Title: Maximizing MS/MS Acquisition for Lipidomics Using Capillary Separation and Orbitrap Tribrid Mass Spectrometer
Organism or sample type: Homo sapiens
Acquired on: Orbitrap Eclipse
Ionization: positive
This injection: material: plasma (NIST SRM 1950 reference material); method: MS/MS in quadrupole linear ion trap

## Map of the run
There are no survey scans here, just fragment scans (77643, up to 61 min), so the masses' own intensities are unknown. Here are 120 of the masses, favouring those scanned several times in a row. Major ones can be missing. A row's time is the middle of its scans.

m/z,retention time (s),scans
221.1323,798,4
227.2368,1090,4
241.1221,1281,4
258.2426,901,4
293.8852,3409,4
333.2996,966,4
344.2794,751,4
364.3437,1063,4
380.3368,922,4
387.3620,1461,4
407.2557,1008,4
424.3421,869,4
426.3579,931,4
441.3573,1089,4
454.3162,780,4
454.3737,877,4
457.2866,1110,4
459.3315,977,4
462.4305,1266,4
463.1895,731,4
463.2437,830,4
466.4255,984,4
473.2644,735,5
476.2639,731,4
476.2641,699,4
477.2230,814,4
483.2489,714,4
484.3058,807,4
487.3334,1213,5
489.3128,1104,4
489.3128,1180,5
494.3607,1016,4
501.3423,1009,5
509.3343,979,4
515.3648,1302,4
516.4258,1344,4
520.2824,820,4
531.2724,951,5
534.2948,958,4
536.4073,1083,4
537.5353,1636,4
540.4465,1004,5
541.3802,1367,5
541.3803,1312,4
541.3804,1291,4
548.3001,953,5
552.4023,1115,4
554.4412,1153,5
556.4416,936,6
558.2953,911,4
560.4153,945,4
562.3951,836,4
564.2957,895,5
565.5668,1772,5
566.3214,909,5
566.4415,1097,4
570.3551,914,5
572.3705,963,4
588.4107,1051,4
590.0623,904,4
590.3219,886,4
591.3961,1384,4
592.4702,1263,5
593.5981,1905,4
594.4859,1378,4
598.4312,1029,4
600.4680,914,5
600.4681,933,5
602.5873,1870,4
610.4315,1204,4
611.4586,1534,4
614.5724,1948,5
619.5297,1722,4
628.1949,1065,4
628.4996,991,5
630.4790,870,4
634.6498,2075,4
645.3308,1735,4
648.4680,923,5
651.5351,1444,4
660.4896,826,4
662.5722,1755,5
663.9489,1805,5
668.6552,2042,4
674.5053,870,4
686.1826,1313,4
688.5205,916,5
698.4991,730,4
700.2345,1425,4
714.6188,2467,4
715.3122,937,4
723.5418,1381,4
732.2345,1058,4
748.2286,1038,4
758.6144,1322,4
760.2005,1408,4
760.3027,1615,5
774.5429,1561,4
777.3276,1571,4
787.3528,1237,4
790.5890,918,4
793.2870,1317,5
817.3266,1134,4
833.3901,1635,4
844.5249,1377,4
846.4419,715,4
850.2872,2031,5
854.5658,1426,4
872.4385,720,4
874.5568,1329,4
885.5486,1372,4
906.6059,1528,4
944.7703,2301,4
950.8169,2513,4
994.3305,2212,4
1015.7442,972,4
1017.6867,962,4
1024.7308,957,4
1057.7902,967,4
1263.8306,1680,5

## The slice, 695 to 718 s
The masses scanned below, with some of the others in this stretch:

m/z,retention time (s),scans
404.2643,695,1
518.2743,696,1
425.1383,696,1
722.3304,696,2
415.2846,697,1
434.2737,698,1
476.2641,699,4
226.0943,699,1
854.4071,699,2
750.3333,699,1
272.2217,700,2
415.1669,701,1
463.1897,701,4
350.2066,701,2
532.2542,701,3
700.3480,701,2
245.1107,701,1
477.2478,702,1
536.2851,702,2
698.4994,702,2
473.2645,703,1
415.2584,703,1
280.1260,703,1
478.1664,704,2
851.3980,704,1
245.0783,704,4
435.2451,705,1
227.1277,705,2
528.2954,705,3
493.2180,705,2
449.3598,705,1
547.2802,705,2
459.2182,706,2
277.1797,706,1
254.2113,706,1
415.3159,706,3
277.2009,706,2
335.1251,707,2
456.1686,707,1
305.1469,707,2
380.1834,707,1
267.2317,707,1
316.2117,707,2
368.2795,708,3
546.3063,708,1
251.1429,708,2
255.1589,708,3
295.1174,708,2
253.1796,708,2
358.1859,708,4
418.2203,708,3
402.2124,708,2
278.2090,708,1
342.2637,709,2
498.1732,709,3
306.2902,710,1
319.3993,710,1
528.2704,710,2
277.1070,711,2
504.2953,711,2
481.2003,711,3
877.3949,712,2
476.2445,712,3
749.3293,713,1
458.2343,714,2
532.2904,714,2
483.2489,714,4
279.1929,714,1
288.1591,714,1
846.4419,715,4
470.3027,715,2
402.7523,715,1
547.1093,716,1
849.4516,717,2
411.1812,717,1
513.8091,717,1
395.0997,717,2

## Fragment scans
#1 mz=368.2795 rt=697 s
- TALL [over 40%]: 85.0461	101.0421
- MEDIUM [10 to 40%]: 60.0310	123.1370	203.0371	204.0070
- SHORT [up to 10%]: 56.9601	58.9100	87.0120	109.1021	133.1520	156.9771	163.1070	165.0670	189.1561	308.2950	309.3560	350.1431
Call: The ion is C21H38NO4+. This scan alone may not settle the call. Some main peaks are unassigned, so the spectrum may be mixed.

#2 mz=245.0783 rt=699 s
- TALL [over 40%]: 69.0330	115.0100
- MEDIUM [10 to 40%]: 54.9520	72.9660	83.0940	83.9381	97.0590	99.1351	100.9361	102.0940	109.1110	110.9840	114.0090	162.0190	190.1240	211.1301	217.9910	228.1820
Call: Tentative composition C12H14NaO4+. Some main peaks are unassigned, so the spectrum may be mixed.

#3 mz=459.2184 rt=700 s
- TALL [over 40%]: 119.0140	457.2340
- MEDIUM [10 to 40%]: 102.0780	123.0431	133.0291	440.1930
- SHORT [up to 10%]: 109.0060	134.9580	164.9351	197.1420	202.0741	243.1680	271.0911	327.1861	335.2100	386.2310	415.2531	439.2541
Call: Likely siloxane background ion. This scan alone may not settle the call.

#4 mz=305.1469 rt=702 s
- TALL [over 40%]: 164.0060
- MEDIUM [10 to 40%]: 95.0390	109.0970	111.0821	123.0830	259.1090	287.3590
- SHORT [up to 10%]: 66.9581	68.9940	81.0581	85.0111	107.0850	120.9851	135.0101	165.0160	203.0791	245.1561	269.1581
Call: Tentative composition C14H22N2NaO4+. Another ion of the same compound would help confirm this. Some main peaks are unassigned, so the spectrum may be mixed.

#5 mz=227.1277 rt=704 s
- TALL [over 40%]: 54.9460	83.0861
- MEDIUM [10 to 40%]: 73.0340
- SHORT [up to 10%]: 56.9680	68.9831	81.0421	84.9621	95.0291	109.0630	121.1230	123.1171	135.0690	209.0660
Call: Tentative composition C12H19O4+. Some main peaks are unassigned, so the spectrum may be mixed.

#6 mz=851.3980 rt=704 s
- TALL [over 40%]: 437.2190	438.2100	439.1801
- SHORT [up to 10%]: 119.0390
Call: Tentative composition C48H60NaO12+. This scan alone may not settle the call.

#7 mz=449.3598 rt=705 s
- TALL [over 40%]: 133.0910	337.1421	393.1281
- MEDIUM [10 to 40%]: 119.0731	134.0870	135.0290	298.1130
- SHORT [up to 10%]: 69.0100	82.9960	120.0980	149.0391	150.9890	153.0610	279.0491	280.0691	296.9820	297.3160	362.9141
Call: The ion is C26H50NaO4+. Another ion of the same compound would help confirm this.

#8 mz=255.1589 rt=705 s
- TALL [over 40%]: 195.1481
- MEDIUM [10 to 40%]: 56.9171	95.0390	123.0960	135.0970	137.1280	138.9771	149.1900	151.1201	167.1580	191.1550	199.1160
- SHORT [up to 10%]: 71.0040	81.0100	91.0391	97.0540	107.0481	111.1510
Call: The ion is C14H23O4+. This scan alone may not settle the call. Some main peaks are unassigned, so the spectrum may be mixed.

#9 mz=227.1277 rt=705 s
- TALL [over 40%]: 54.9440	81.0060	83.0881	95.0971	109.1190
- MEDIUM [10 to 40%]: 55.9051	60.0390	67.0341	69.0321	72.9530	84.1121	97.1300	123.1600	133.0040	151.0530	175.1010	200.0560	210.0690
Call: The ion is C12H19O4+. This scan alone may not settle the call. Some main peaks are unassigned, so the spectrum may be mixed.

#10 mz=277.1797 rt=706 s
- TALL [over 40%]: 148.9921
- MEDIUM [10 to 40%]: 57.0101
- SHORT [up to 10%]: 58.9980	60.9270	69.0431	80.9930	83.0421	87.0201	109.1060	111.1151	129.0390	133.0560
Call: Tentative composition C17H25O3+. Another ion of the same compound would help confirm this. Some main peaks are unassigned, so the spectrum may be mixed.

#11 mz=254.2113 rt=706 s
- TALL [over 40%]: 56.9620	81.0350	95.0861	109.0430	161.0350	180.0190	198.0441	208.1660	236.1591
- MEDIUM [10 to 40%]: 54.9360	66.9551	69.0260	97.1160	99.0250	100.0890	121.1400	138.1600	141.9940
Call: Tentative composition C15H28NO2+.

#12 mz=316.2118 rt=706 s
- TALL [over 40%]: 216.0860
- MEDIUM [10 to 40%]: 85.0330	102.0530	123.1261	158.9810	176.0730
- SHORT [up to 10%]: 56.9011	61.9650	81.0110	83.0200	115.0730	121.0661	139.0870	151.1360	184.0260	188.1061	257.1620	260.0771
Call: Tentative composition C16H30NO5+.

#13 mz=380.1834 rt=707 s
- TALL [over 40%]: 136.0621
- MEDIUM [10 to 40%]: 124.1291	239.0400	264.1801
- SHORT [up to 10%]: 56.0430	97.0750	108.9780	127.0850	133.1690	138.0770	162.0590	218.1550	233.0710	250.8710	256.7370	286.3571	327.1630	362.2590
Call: The ion is C21H27NNaO4+. Another ion of the same compound would help confirm this. Some main peaks are unassigned, so the spectrum may be mixed.

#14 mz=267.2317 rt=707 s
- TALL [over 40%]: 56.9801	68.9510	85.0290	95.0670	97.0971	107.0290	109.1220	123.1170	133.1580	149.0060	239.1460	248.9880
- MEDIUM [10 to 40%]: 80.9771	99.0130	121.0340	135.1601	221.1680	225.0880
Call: Tentative composition C17H31O2+. Some main peaks are unassigned, so the spectrum may be mixed.

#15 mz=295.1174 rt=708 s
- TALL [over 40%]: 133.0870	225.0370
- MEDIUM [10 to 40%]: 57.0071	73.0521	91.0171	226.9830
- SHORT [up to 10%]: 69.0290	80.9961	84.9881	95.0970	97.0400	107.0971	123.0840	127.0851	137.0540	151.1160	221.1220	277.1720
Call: Likely siloxane background ion. This scan alone may not settle the call.

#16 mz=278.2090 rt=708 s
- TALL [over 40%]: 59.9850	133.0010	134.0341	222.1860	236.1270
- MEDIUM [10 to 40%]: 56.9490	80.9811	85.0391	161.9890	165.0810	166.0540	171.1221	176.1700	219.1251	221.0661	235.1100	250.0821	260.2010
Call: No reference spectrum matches. No confident formula.

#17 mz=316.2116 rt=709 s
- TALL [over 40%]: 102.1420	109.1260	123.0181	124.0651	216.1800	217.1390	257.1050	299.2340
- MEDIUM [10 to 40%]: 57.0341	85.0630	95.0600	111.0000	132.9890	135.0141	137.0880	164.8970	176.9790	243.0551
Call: The ion is C16H30NO5+. This scan alone may not settle the call. Some main peaks are unassigned, so the spectrum may be mixed.

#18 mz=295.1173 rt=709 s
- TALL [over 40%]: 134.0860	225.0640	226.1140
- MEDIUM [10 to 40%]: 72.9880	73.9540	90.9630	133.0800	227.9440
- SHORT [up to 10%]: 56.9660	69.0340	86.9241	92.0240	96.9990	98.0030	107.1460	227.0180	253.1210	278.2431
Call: Likely siloxane background ion. This scan alone may not settle the call.

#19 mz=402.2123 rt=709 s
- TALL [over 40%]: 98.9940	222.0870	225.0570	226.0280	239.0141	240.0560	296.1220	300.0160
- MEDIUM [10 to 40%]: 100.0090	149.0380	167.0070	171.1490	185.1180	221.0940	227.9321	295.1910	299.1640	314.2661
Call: Likely siloxane background ion. This scan alone may not settle the call.

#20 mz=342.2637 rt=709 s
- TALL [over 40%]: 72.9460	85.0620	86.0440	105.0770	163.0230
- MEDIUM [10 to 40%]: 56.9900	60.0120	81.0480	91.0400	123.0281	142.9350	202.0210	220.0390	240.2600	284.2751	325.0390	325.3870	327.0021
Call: The ion is C19H36NO4+. This scan alone may not settle the call. Some main peaks are unassigned, so the spectrum may be mixed.

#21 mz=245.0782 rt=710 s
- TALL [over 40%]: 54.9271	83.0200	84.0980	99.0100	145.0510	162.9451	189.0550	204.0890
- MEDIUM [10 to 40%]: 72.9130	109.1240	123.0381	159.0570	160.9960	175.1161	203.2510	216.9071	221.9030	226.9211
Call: Tentative composition C12H14NaO4+. Some main peaks are unassigned, so the spectrum may be mixed.

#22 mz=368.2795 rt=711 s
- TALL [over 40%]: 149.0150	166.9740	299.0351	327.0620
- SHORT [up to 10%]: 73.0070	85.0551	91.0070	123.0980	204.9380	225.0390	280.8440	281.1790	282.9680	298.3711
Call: Tentative composition C21H38NO4+. This scan alone may not settle the call. Some main peaks are unassigned, so the spectrum may be mixed.

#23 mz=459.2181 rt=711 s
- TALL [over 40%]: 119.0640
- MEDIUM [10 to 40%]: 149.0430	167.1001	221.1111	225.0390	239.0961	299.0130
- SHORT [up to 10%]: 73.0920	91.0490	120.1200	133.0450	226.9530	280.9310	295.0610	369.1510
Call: Likely siloxane background ion. This scan alone may not settle the call.

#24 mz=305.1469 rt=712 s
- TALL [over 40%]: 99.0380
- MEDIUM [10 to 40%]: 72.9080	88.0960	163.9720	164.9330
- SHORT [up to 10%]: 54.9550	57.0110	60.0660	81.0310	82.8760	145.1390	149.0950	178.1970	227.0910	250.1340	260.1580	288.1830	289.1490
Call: Tentative composition C14H22N2NaO4+. Another ion of the same compound would help confirm this. Some main peaks are unassigned, so the spectrum may be mixed.

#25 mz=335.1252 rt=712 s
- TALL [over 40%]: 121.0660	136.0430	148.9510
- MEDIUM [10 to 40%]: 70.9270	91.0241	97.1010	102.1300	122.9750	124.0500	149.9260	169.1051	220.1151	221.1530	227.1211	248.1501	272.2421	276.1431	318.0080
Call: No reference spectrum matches. No confident formula.

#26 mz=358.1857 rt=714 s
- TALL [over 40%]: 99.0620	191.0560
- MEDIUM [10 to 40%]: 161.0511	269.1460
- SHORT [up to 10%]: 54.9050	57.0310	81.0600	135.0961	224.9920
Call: Tentative composition C17H28NO7+. This scan alone may not settle the call. Some main peaks are unassigned, so the spectrum may be mixed.

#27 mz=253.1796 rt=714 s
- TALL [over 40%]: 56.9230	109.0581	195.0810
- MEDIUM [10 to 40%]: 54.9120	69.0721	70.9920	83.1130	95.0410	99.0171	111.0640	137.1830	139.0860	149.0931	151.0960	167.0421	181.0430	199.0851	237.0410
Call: Tentative composition C15H25O3+. Another ion of the same compound would help confirm this. Some main peaks are unassigned, so the spectrum may be mixed.

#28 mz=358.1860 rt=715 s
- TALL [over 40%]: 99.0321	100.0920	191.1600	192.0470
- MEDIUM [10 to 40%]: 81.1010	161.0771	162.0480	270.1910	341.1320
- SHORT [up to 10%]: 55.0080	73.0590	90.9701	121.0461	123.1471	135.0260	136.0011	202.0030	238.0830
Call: The ion is C17H28NO7+. This scan alone may not settle the call. Some main peaks are unassigned, so the spectrum may be mixed.

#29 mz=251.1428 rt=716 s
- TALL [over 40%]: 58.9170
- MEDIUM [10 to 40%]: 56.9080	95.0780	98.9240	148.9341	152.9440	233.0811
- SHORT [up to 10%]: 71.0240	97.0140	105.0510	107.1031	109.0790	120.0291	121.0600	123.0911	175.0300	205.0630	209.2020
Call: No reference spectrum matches. No confident formula.

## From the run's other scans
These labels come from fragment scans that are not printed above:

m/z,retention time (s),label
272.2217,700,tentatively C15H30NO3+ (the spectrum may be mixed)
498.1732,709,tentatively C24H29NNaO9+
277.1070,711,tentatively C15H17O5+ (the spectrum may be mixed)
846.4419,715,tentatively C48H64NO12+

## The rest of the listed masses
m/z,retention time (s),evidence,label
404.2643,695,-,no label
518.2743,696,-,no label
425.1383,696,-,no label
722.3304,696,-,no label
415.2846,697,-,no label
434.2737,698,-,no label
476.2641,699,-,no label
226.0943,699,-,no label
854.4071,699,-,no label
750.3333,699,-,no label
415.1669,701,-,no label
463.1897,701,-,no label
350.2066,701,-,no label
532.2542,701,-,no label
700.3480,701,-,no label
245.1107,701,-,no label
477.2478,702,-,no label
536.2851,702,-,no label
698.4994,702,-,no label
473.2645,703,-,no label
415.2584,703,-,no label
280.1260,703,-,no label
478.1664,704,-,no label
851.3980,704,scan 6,tentatively C48H60NaO12+
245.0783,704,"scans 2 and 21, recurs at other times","tentatively C12H14NaO4+ (the spectrum may be mixed) (perhaps background, or a peak's tail)"
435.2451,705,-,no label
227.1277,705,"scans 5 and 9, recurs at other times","tentatively C12H19O4+ (the spectrum may be mixed) (perhaps background, or a peak's tail)"
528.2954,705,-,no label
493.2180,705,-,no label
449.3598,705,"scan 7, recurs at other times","probably C26H50NaO4+ (perhaps background, or a peak's tail)"
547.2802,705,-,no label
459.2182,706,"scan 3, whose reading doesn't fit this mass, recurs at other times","no label (perhaps background, or a peak's tail)"
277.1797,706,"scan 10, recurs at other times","tentatively C17H25O3+ (the spectrum may be mixed) (perhaps background, or a peak's tail)"
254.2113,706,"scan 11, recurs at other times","tentatively C15H28NO2+ (perhaps background, or a peak's tail)"
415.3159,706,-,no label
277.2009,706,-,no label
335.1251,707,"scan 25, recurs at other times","no label (perhaps background, or a peak's tail)"
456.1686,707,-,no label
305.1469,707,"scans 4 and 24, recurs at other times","tentatively C14H22N2NaO4+ (the spectrum may be mixed) (perhaps background, or a peak's tail)"
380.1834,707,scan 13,probably C21H27NNaO4+ (the spectrum may be mixed)
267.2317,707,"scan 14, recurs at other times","tentatively C17H31O2+ (the spectrum may be mixed) (perhaps background, or a peak's tail)"
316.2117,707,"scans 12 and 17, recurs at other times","tentatively C16H30NO5+ (perhaps background, or a peak's tail)"
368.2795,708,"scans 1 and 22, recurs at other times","probably C21H38NO4+ (the spectrum may be mixed) (perhaps background, or a peak's tail)"
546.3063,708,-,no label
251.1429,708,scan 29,no label
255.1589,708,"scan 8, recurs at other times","probably C14H23O4+ (the spectrum may be mixed) (perhaps background, or a peak's tail)"
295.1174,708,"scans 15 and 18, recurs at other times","probably a siloxane background ion (perhaps background, or a peak's tail)"
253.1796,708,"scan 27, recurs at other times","tentatively C15H25O3+ (the spectrum may be mixed) (perhaps background, or a peak's tail)"
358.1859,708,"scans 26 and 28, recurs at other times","tentatively C17H28NO7+ (the spectrum may be mixed) (perhaps background, or a peak's tail)"
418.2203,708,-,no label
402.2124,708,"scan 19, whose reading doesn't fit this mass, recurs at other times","no label (perhaps background, or a peak's tail)"
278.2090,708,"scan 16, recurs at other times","no label (perhaps background, or a peak's tail)"
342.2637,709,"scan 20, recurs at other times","probably C19H36NO4+ (the spectrum may be mixed) (perhaps background, or a peak's tail)"
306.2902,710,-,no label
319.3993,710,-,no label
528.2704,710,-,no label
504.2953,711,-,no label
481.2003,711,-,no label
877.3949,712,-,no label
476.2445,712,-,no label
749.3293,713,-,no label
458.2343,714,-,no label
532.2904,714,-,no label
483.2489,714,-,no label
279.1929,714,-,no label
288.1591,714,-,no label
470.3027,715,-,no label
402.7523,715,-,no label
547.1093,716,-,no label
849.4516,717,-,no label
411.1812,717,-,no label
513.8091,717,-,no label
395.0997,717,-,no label